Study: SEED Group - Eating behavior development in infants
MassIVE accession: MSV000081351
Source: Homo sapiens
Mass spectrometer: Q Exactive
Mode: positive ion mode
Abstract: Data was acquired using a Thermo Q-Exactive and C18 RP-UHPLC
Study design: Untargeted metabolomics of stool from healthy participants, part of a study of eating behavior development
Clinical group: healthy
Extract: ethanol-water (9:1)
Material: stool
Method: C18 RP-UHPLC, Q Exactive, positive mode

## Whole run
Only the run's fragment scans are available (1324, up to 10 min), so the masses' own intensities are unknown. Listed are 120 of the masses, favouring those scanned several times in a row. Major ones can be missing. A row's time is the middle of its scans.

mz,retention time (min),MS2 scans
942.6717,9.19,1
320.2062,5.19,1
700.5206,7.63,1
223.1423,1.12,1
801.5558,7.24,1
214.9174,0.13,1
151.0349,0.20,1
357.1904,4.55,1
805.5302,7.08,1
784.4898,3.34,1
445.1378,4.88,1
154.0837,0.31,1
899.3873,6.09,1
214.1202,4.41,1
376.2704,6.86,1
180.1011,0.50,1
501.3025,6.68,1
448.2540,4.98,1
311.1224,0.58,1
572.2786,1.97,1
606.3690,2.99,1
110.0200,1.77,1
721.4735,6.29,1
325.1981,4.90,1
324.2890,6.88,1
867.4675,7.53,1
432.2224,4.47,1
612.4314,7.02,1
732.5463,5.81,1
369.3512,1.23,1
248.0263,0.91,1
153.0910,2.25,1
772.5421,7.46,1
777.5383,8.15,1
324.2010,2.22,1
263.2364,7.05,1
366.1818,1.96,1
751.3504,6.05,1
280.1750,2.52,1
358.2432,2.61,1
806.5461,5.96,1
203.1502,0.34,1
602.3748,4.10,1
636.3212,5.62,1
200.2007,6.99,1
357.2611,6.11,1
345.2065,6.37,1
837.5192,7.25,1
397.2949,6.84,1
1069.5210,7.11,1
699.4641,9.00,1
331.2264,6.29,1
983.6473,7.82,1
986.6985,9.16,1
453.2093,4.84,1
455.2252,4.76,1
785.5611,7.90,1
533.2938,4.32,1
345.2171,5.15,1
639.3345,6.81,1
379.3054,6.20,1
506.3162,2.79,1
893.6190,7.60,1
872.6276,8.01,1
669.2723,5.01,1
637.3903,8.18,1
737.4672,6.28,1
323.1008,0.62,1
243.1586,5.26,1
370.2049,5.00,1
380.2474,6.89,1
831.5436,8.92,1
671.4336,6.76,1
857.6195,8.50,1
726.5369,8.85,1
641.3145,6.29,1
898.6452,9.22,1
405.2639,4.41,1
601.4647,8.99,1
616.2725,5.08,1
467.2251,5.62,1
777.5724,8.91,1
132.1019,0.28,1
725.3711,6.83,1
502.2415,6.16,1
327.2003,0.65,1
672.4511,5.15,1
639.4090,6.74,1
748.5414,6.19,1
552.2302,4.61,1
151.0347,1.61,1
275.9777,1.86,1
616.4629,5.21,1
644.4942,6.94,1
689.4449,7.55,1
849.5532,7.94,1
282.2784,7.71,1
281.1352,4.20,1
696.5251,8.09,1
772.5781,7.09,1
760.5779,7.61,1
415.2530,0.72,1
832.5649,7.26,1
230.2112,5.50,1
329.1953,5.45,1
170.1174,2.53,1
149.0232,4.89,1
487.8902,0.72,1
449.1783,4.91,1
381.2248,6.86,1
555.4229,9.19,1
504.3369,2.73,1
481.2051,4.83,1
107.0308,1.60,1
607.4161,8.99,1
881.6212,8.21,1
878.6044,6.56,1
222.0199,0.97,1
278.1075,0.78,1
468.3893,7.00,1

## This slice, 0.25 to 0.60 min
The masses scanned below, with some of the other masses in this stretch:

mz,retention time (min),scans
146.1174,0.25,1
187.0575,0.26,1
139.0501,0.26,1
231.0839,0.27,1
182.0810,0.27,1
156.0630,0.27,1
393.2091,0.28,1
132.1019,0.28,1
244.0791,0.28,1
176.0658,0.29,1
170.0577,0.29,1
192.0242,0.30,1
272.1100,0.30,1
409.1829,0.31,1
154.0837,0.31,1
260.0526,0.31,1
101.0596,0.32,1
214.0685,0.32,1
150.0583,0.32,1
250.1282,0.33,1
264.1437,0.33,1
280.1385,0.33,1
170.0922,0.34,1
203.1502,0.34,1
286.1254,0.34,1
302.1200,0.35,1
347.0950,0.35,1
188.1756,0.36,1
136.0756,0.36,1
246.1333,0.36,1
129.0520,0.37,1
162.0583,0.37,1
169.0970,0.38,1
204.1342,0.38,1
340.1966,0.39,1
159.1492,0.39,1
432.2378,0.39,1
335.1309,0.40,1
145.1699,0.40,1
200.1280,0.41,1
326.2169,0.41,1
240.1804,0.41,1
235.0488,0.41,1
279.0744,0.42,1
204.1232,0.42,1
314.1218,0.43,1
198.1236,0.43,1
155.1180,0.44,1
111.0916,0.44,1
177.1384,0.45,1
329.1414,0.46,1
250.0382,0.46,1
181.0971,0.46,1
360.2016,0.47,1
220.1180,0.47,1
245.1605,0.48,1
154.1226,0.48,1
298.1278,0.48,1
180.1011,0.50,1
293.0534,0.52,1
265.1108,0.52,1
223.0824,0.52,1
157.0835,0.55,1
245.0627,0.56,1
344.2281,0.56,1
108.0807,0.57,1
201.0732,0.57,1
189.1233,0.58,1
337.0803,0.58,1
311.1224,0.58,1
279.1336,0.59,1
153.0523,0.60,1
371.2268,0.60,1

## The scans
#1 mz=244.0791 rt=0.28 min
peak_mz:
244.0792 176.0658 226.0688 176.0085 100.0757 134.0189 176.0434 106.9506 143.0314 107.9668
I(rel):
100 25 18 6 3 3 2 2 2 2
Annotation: C8H15NNaO6+; most likely C8H15NO6 as [M+Na]+. No structure assigned. Estimated probability 0.95. Class: Organooxygen compounds.
Annotated peaks: 100.0757 C5H10NO+ (C3H5NaO5 lost) | 143.0314 C4H8NaO4+ (C4H7NO2 lost) | 226.0688 C8H13NNaO5+ (H2O lost) | 244.0792 C8H15NNaO6+ precursor

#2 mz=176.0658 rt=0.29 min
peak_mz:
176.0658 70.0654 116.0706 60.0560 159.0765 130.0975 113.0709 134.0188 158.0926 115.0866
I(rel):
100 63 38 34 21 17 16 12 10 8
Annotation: Mass differences fit C3H6 to 134.0188. Low-mass fragments fit 113.0709 C5H9N2O+. Tentative formulas, best first: C5H10N3O4+ 0.09.

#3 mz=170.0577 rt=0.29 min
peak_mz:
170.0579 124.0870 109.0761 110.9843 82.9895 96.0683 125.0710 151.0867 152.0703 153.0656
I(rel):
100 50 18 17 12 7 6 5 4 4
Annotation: Ion formula C6H13KNO2+; adduct and structure open. Another ion of the same compound would help confirm this.

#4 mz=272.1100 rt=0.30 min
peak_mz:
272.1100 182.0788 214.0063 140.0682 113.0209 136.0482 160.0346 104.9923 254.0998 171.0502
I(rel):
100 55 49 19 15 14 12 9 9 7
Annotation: C10H19NNaO6+; most likely C10H19NO6 as [M+Na]+. No structure assigned. Estimated probability 0.76.
Annotated peaks: 113.0209 C3H6NaO3+ (C7H13NO3 lost) | 140.0682 C5H11NNaO2+ (C5H8O4 lost) | 182.0788 C7H13NNaO3+ (C3H6O3 lost) | 254.0998 C10H17NNaO5+ (H2O lost) | 272.1100 C10H19NNaO6+ precursor

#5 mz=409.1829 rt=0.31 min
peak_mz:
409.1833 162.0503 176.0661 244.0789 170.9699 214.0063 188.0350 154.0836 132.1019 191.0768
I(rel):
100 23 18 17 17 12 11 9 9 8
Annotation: Low-mass fragments fit 132.1019 C6H14NO2+.

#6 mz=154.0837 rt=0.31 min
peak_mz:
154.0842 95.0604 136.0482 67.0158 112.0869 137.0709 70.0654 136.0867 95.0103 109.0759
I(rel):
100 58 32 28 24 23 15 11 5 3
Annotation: Tentative composition C6H13NNaO2+. This scan alone may not settle the call.

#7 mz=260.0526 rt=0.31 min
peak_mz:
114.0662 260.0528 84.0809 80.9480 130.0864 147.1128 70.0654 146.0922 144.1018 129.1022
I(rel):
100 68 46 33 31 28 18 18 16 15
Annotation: Elutes with scan 1, and the two masses fit one molecule, C8H15NO6, as [M+Na]+ there and [M+K]+ here. Going by this scan only: Reads as inorganic or metal-containing ion. This scan alone may not settle the call. Estimated probability 0.78.

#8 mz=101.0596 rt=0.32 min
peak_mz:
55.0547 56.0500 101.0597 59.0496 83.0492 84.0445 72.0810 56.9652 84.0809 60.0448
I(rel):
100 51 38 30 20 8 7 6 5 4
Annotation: C5H9O2+; most likely C5H8O2 as [M+H]+. No structure assigned. Estimated probability 0.98.
Annotated peaks: 55.0547 C4H7+ (CH2O2 lost) | 59.0496 C3H7O+ (C2H2O lost) | 83.0492 C5H7O+ (H2O lost) | 101.0597 C5H9O2+ precursor
Candidates for C5H8O2 [M+H]+, with the chance of each: 0.25 5-valerolactone, O=C1CCCCO1 | 0.05 4-pentenoic acid, C=CCCC(=O)O | 0.05 Gamma-Valerolactone, CC1CCC(=O)O1 | 0.03 Glutaraldehyde, O=CCCCC=O | 0.62 none of these

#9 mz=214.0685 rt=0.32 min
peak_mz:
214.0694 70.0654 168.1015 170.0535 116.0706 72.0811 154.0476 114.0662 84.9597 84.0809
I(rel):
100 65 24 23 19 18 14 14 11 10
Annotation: Tentative composition C7H13NNaO5+. This scan alone may not settle the call.

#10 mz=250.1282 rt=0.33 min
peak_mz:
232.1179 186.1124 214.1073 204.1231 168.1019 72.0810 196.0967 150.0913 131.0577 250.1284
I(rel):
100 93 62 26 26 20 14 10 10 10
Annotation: Appears at about the same time as scan 4, and the two masses fit one molecule, C10H19NO6, as [M+Na]+ there and [M+H]+ here. The ion is then C10H20NO6+.
Annotated peaks: 150.0913 C9H12NO+ | 168.1019 C9H14NO2+ | 186.1124 C9H16NO3+ (CH2O2 + H2O lost) | 196.0967 C10H14NO3+ (3 H2O lost) | 204.1231 C9H18NO4+ (CH2O2 lost) | 214.1073 C10H16NO4+ (2 H2O lost) | 232.1179 C10H18NO5+ (H2O lost) | 250.1284 C10H20NO6+ precursor

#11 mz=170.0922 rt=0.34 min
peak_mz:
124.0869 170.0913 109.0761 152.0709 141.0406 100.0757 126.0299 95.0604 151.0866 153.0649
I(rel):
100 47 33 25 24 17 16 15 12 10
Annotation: Tentatively 1-Methyl-L-histidine, Cn1cnc(CC(N)C(=O)O)c1 (C7H11N3O2, [M+H]+). Estimated probability 0.58. Class: Carboxylic acids and derivatives.
Annotated peaks: 95.0604 C5H7N2+ (C2H5NO2 lost) | 100.0757 C5H10NO+ (C2H2N2O lost) | 109.0761 C6H9N2+ (CH3NO2 lost) | 124.0869 C6H10N3+ (CH2O2 lost) | 126.0299 C4H4N3O2+ (C3H8 lost) | 153.0649 C7H9N2O2+ (NH3 lost) | 170.0913 C7H12N3O2+ precursor
Candidates for C7H11N3O2 [M+H]+, with the chance of each: 0.58 1-Methyl-L-histidine, Cn1cnc(CC(N)C(=O)O)c1 | 0.06 N-Methylhistidine, CNC(Cc1cnc[nH]1)C(=O)O | 0.36 none of these

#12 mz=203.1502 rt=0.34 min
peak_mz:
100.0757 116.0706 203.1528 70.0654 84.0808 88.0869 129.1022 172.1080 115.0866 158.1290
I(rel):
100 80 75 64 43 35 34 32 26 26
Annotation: Mass differences fit CH5N to 172.1080, CH3NO to 158.1290. Tentative formulas, best first: C8H19N4O2+ 0.55. Top candidate: [M+H]+ of C8H18N4O2. Under C8H19N4O2+: fragment formulas: 172.1080 C7H14N3O2+, 158.1290 C7H16N3O+, 129.1022 C6H13N2O+, 116.0706 C5H10NO2+, 115.0866 C5H11N2O+, 100.0757 C5H10NO+, 88.0869 C3H10N3+, 84.0808 C5H10N+, 70.0654 C4H8N+. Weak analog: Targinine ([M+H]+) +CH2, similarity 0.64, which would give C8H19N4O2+.

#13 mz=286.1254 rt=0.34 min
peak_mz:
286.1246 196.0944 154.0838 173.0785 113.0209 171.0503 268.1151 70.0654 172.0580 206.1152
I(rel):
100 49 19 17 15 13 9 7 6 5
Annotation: Ion formula C11H21NNaO6+; adduct and structure open. Estimated probability 0.94. Class: Carboxylic acids and derivatives.
Annotated peaks: 70.0654 C4H8N+ | 113.0209 C3H6NaO3+ (C8H15NO3 lost) | 154.0838 C6H13NNaO2+ (C5H8O4 lost) | 172.0580 C5H11NNaO4+ (C6H10O2 lost) | 173.0785 C6H14NaO4+ (C5H7NO2 lost) | 196.0944 C8H15NNaO3+ (C3H6O3 lost) | 206.1152 C10H17NNaO2+ (CH4O4 lost) | 268.1151 C11H19NNaO5+ (H2O lost) | 286.1246 C11H21NNaO6+ precursor

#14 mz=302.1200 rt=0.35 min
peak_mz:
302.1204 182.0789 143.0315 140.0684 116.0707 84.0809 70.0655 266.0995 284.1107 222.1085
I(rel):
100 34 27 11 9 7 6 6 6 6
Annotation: C11H21NNaO7+; most likely C11H21NO7 as [M+Na]+. No structure assigned. Estimated probability 0.93.
Annotated peaks: 70.0655 C4H8N+ | 84.0809 C5H10N+ | 116.0707 C5H10NO2+ (C6H11NaO5 lost) | 140.0684 C5H11NNaO2+ (C6H10O5 lost) | 143.0315 C4H8NaO4+ (C7H13NO3 lost) | 182.0789 C7H13NNaO3+ (C4H8O4 lost) | 284.1107 C11H19NNaO6+ (H2O lost) | 302.1204 C11H21NNaO7+ precursor
Candidates for C11H21NO7 [M+Na]+, with the chance of each: 0.14 CC(C)C(NC(C=O)C(O)C(O)C(O)CO)C(=O)O | 0.08 CC(C)C(NC1OC(CO)C(O)C(O)C1O)C(=O)O | 0.78 none of these

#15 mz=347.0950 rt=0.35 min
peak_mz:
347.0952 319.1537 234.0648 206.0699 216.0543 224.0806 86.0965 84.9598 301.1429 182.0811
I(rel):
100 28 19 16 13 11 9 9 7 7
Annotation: Low-mass fragments fit 86.0965 C5H12N+.

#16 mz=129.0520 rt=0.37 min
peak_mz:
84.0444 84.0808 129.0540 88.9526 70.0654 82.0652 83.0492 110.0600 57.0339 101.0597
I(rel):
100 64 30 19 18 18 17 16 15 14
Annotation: Low-mass fragments fit 84.0444 C4H6NO+, 57.0339 C3H5O+.

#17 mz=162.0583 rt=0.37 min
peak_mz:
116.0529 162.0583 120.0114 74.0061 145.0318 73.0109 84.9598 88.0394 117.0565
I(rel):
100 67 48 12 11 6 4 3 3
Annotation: Tentatively S-allyl-L-cysteine, C=CCSCC(N)C(=O)O (C6H11NO2S, [M+H]+). Estimated probability 0.58. Class: Carboxylic acids and derivatives.
Annotated peaks: 73.0109 C3H5S+ (C3H7NO2 lost) | 74.0061 C2H4NS+ (C4H8O2 lost) | 116.0529 C5H10NS+ (CH2O2 lost) | 120.0114 C3H6NO2S+ (C3H6 lost) | 145.0318 C6H9O2S+ (NH3 lost) | 162.0583 C6H12NO2S+ precursor
Candidates for C6H11NO2S [M+H]+, with the chance of each: 0.58 S-allyl-L-cysteine, C=CCSCC(N)C(=O)O | 0.05 6-methylthiomorpholine-3-carboxylic acid, CC1CNC(C(=O)O)CS1 | 0.03 5-methylthiomorpholine-3-carboxylic acid, CC1CSCC(C(=O)O)N1 | 0.34 none of these

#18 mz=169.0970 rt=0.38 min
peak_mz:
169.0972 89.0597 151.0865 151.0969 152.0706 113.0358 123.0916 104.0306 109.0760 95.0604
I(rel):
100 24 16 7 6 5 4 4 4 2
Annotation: C8H13N2O2+; most likely C8H12N2O2 as [M+H]+. No structure assigned. Estimated probability 0.74.
Annotated peaks: 95.0604 C5H7N2+ (C3H6O2 lost) | 109.0760 C6H9N2+ (C2H4O2 lost) | 123.0916 C7H11N2+ (CH2O2 lost) | 151.0865 C8H11N2O+ (H2O lost) | 152.0706 C8H10NO2+ (NH3 lost) | 169.0972 C8H13N2O2+ precursor

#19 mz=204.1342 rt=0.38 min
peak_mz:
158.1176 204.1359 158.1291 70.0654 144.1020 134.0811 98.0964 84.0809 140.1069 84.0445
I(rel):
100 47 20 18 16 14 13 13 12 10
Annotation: C8H18N3O3+; most likely C8H17N3O3 as [M+H]+. No structure assigned. This scan alone may not settle the call. Estimated probability 0.78.
Annotated peaks: 70.0654 C4H8N+ (C4H10N2O3 lost) | 84.0445 C4H6NO+ (C4H12N2O2 lost) | 84.0809 C5H10N+ (C3H8N2O3 lost) | 98.0964 C6H12N+ (C2H6N2O3 lost) | 134.0811 C5H12NO3+ (C3H6N2 lost) | 144.1020 C7H14NO2+ (CH4N2O lost) | 158.1291 C7H16N3O+ (CH2O2 lost) | 204.1359 C8H18N3O3+ precursor

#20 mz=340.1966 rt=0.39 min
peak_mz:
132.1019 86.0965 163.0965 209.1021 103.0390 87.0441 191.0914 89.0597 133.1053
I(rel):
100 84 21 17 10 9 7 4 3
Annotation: Tentative composition C14H30NO8+. Estimated probability 0.66.
Annotated peaks: 86.0965 C5H12N+ | 87.0441 C4H7O2+ | 103.0390 C4H7O3+ | 132.1019 C6H14NO2+ | 163.0965 C7H15O4+ (C7H15NO4 lost) | 191.0914 C8H15O5+ (C6H15NO3 lost) | 209.1021 C8H17O6+ (C6H13NO2 lost)

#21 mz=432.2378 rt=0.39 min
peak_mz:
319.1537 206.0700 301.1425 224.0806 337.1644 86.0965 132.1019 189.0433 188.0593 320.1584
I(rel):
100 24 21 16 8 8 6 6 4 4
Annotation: Low-mass fragments fit 132.1019 C6H14NO2+, 86.0965 C5H12N+.

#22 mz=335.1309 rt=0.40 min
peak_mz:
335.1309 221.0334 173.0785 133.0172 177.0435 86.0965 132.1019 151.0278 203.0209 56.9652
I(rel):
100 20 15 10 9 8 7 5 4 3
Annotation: Reads as calcium adduct ion (CaC12H27N2O4S+). Estimated probability 0.53.

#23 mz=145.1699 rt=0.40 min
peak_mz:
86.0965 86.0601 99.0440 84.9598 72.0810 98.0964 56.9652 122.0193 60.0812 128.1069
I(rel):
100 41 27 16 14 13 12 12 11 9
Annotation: Tentative composition C8H21N2+. Estimated probability 0.76.
Annotated peaks: 60.0812 C3H10N+ (C5H11N lost) | 72.0810 C4H10N+ (C4H11N lost) | 86.0965 C5H12N+ (C3H9N lost)

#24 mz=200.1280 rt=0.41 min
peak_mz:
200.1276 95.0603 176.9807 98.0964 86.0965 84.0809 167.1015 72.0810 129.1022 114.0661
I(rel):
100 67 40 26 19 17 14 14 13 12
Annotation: C10H18NO3+; most likely C10H17NO3 as [M+H]+. No structure assigned.

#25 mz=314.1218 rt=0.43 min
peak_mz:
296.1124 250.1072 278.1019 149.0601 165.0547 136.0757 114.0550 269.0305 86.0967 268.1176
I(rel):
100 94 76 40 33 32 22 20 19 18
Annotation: C14H20NO7+; most likely C14H19NO7 as [M+H]+. No structure assigned. Estimated probability 0.97. Class: Carboxylic acids and derivatives.
Annotated peaks: 86.0967 C5H12N+ | 114.0550 C5H8NO2+ | 136.0757 C8H10NO+ (C6H10O6 lost) | 149.0601 C9H9O2+ (C5H11NO5 lost) | 165.0547 C9H9O3+ (C5H11NO4 lost) | 250.1072 C13H16NO4+ (CH2O2 + H2O lost) | 268.1176 C13H18NO5+ (CH2O2 lost) | 278.1019 C14H16NO5+ (2 H2O lost) | 296.1124 C14H18NO6+ (H2O lost)
Candidates for C14H19NO7 [M+H]+, with the chance of each: 0.13 O=C(O)C(Cc1ccc(O)cc1)NCC1(O)OCC(O)C1O (in silico) | 0.06 O=C(O)C(Cc1ccc(O)cc1)NCC(=O)C(O)C(O)CO (in silico) | 0.81 none of these

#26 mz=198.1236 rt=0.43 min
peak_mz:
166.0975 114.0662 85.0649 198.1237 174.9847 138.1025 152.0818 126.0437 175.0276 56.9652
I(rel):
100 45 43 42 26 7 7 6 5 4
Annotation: Ion formula C9H16N3O2+; adduct and structure open. Estimated probability 0.93.
Annotated peaks: 85.0649 C5H9O+ (C4H7N3O lost) | 114.0662 C4H8N3O+ (C5H8O lost) | 138.1025 C7H12N3+ (C2H4O2 lost) | 152.0818 C7H10N3O+ (C2H6O lost) | 166.0975 C8H12N3O+ (CH4O lost) | 198.1237 C9H16N3O2+ precursor

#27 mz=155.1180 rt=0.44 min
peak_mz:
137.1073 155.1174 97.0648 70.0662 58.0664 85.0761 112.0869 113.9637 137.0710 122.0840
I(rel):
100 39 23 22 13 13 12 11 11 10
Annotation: Ion formula C8H15N2O+; adduct and structure open. This scan alone may not settle the call. Estimated probability 0.95.
Annotated peaks: 85.0761 C4H9N2+ (C4H6O lost) | 97.0648 C6H9O+ (C2H6N2 lost) | 137.1073 C8H13N2+ (H2O lost) | 155.1174 C8H15N2O+ precursor

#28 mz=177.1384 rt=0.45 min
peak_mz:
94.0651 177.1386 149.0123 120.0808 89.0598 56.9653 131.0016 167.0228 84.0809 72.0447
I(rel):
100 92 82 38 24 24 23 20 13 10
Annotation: C11H17N2+; most likely C11H16N2 as [M+H]+. No structure assigned.

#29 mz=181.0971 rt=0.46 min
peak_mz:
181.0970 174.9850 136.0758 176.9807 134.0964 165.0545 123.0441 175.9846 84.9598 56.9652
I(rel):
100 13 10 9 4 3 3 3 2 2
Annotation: Ion formula C9H13N2O2+; adduct and structure open.

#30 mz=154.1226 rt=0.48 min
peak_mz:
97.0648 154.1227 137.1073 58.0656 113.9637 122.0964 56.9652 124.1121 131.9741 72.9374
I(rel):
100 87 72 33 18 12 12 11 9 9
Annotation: Ion formula C9H16NO+; adduct and structure open. Estimated probability 0.96.
Annotated peaks: 58.0656 C3H8N+ (C6H8O lost) | 97.0648 C6H9O+ (C3H7N lost) | 122.0964 C8H12N+ (CH4O lost) | 124.1121 C8H14N+ (CH2O lost) | 154.1227 C9H16NO+ precursor

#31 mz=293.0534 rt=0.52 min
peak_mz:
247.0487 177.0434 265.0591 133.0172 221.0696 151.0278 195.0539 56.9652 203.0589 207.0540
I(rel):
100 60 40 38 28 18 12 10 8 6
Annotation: Reads as calcium adduct ion (CaC9H17O8+). Estimated probability 0.74.

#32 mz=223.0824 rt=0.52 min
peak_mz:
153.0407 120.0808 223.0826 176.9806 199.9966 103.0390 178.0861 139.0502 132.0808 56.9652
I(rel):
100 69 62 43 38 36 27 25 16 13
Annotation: C9H11N4O3+; most likely C9H10N4O3 as [M+H]+. No structure assigned. Estimated probability 0.82.
Annotated peaks: 103.0390 C4H7O3+ (C5H4N4 lost) | 120.0808 C8H10N+ (CHN3O3 lost) | 139.0502 C6H7N2O2+ (C3H4N2O lost) | 153.0407 C5H5N4O2+ (C4H6O lost) | 223.0826 C9H11N4O3+ precursor
Candidates for C9H10N4O3 [M+H]+, with the chance of each: 0.10 1-(3-oxobutyl)-7,9-dihydropurine-6,8-dione, CC(=O)CCn1cnc2[nH]c(O)nc2c1=O | 0.90 none of these

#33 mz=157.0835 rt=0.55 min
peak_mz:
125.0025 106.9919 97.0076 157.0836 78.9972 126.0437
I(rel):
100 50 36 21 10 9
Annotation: Tentative composition C6H14NaO3+. This scan alone may not settle the call. Much of the strong signal is not assigned to this ion.

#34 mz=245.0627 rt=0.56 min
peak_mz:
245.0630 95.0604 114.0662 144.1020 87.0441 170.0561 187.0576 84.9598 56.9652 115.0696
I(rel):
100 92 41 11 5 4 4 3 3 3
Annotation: Tentative composition C5H13N2O9+. May be an in-source fragment.

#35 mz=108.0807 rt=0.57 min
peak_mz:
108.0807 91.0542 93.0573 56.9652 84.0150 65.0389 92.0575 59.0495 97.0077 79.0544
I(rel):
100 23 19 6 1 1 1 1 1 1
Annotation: C7H10N+; most likely C7H9N as [M+H]+. No structure assigned. Estimated probability 0.99. Class: Benzene and substituted derivatives.
Annotated peaks: 65.0389 C5H5+ (C2H5N lost) | 91.0542 C7H7+ (NH3 lost) | 93.0573 C6H7N+• | 108.0807 C7H10N+ precursor
Candidates for C7H9N [M+H]+, with the chance of each: 0.19 4-Methylaniline, Cc1ccc(N)cc1 | 0.15 o-Toluidine, Cc1ccccc1N | 0.66 none of these

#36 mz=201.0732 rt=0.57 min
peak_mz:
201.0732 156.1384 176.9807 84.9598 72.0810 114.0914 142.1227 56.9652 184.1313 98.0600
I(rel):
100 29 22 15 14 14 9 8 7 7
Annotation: Low-mass fragments fit 98.0600 C5H8NO+.

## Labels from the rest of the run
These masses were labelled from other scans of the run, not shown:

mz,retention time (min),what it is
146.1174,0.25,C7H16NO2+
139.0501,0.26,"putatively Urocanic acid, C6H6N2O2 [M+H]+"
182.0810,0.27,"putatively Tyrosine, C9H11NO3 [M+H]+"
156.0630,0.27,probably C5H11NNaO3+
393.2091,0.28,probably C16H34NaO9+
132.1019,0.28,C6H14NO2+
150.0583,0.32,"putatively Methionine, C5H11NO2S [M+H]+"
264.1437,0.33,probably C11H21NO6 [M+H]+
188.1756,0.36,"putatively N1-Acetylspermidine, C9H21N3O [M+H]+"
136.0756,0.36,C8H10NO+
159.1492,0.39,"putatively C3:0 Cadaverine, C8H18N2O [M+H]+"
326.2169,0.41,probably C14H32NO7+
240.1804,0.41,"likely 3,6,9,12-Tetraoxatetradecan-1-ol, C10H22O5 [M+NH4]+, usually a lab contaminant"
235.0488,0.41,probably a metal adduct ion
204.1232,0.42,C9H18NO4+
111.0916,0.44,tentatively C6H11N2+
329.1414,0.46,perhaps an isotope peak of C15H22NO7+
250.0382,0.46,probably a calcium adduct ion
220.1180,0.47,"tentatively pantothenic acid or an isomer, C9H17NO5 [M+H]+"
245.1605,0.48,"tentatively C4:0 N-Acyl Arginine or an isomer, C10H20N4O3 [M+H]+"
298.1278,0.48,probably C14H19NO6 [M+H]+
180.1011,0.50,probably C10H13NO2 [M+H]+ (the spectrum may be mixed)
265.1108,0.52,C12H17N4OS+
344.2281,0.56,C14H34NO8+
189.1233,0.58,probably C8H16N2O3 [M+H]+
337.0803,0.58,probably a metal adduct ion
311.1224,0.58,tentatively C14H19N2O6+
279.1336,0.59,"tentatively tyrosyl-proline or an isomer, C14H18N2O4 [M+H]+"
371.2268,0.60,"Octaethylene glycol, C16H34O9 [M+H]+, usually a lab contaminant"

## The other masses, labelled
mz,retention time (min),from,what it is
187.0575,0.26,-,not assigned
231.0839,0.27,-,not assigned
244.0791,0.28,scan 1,probably C8H15NO6 [M+Na]+
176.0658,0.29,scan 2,not assigned
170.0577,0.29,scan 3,probably C6H13KNO2+
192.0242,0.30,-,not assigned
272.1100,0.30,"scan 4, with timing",probably [M+Na]+ of the molecule that gives 250.1282 (C10H19NO6)
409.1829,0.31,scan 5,not assigned
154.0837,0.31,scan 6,tentatively C6H13NNaO2+
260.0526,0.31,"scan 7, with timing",probably [M+K]+ of the molecule that gives 244.0791 (C8H15NO6)
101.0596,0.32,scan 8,probably C5H8O2 [M+H]+
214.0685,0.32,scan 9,tentatively C7H13NNaO5+
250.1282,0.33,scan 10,probably C10H19NO6 [M+H]+
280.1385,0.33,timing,probably [M+H]+ of the molecule that gives 302.1200 (C11H21NO7)
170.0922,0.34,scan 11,"tentatively 1-Methyl-L-histidine, C7H11N3O2 [M+H]+"
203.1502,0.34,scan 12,not assigned
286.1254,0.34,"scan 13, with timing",probably [M+Na]+ of the molecule that gives 264.1437 (C11H21NO6)
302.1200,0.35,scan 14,probably C11H21NO7 [M+Na]+
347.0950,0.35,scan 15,not assigned
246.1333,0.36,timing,probably [M+H-H2O]+ of the molecule that gives 264.1437 (C11H21NO6)
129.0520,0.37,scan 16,not assigned
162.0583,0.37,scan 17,"tentatively S-allyl-L-cysteine, C6H11NO2S [M+H]+"
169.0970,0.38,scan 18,probably C8H12N2O2 [M+H]+
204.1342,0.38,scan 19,probably C8H17N3O3 [M+H]+
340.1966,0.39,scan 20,tentatively C14H30NO8+
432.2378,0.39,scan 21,not assigned
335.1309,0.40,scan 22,probably a calcium adduct ion
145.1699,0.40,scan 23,tentatively C8H21N2+
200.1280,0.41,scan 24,probably C10H17NO3 [M+H]+
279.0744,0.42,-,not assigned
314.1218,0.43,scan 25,probably C14H19NO7 [M+H]+
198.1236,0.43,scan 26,C9H16N3O2+
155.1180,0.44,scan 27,probably C8H15N2O+
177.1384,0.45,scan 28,probably C11H16N2 [M+H]+
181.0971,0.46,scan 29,probably C9H13N2O2+
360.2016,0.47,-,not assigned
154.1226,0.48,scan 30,C9H16NO+
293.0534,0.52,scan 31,probably a calcium adduct ion
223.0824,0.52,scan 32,probably C9H10N4O3 [M+H]+
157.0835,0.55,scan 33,tentatively C6H14NaO3+ (the spectrum may be mixed)
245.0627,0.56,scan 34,tentatively C5H13N2O9+
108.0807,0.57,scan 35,probably C7H9N [M+H]+
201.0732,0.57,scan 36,not assigned
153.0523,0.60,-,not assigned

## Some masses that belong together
- At 0.28 min, 2 masses probably come from one molecule, C8H15NO6: 244.0791 [M+Na]+ and 260.0526 [M+K]+.
- At 0.33 min, 2 masses probably come from one molecule, C10H19NO6: 250.1282 [M+H]+ and 272.1100 [M+Na]+.
- At 0.33 min, 3 masses probably come from one molecule, C11H21NO6: 264.1437 [M+H]+, 286.1254 [M+Na]+ and 246.1333 [M+H-H2O]+.
- At 0.35 min, 2 masses probably come from one molecule, C11H21NO7: 302.1200 [M+Na]+ and 280.1385 [M+H]+.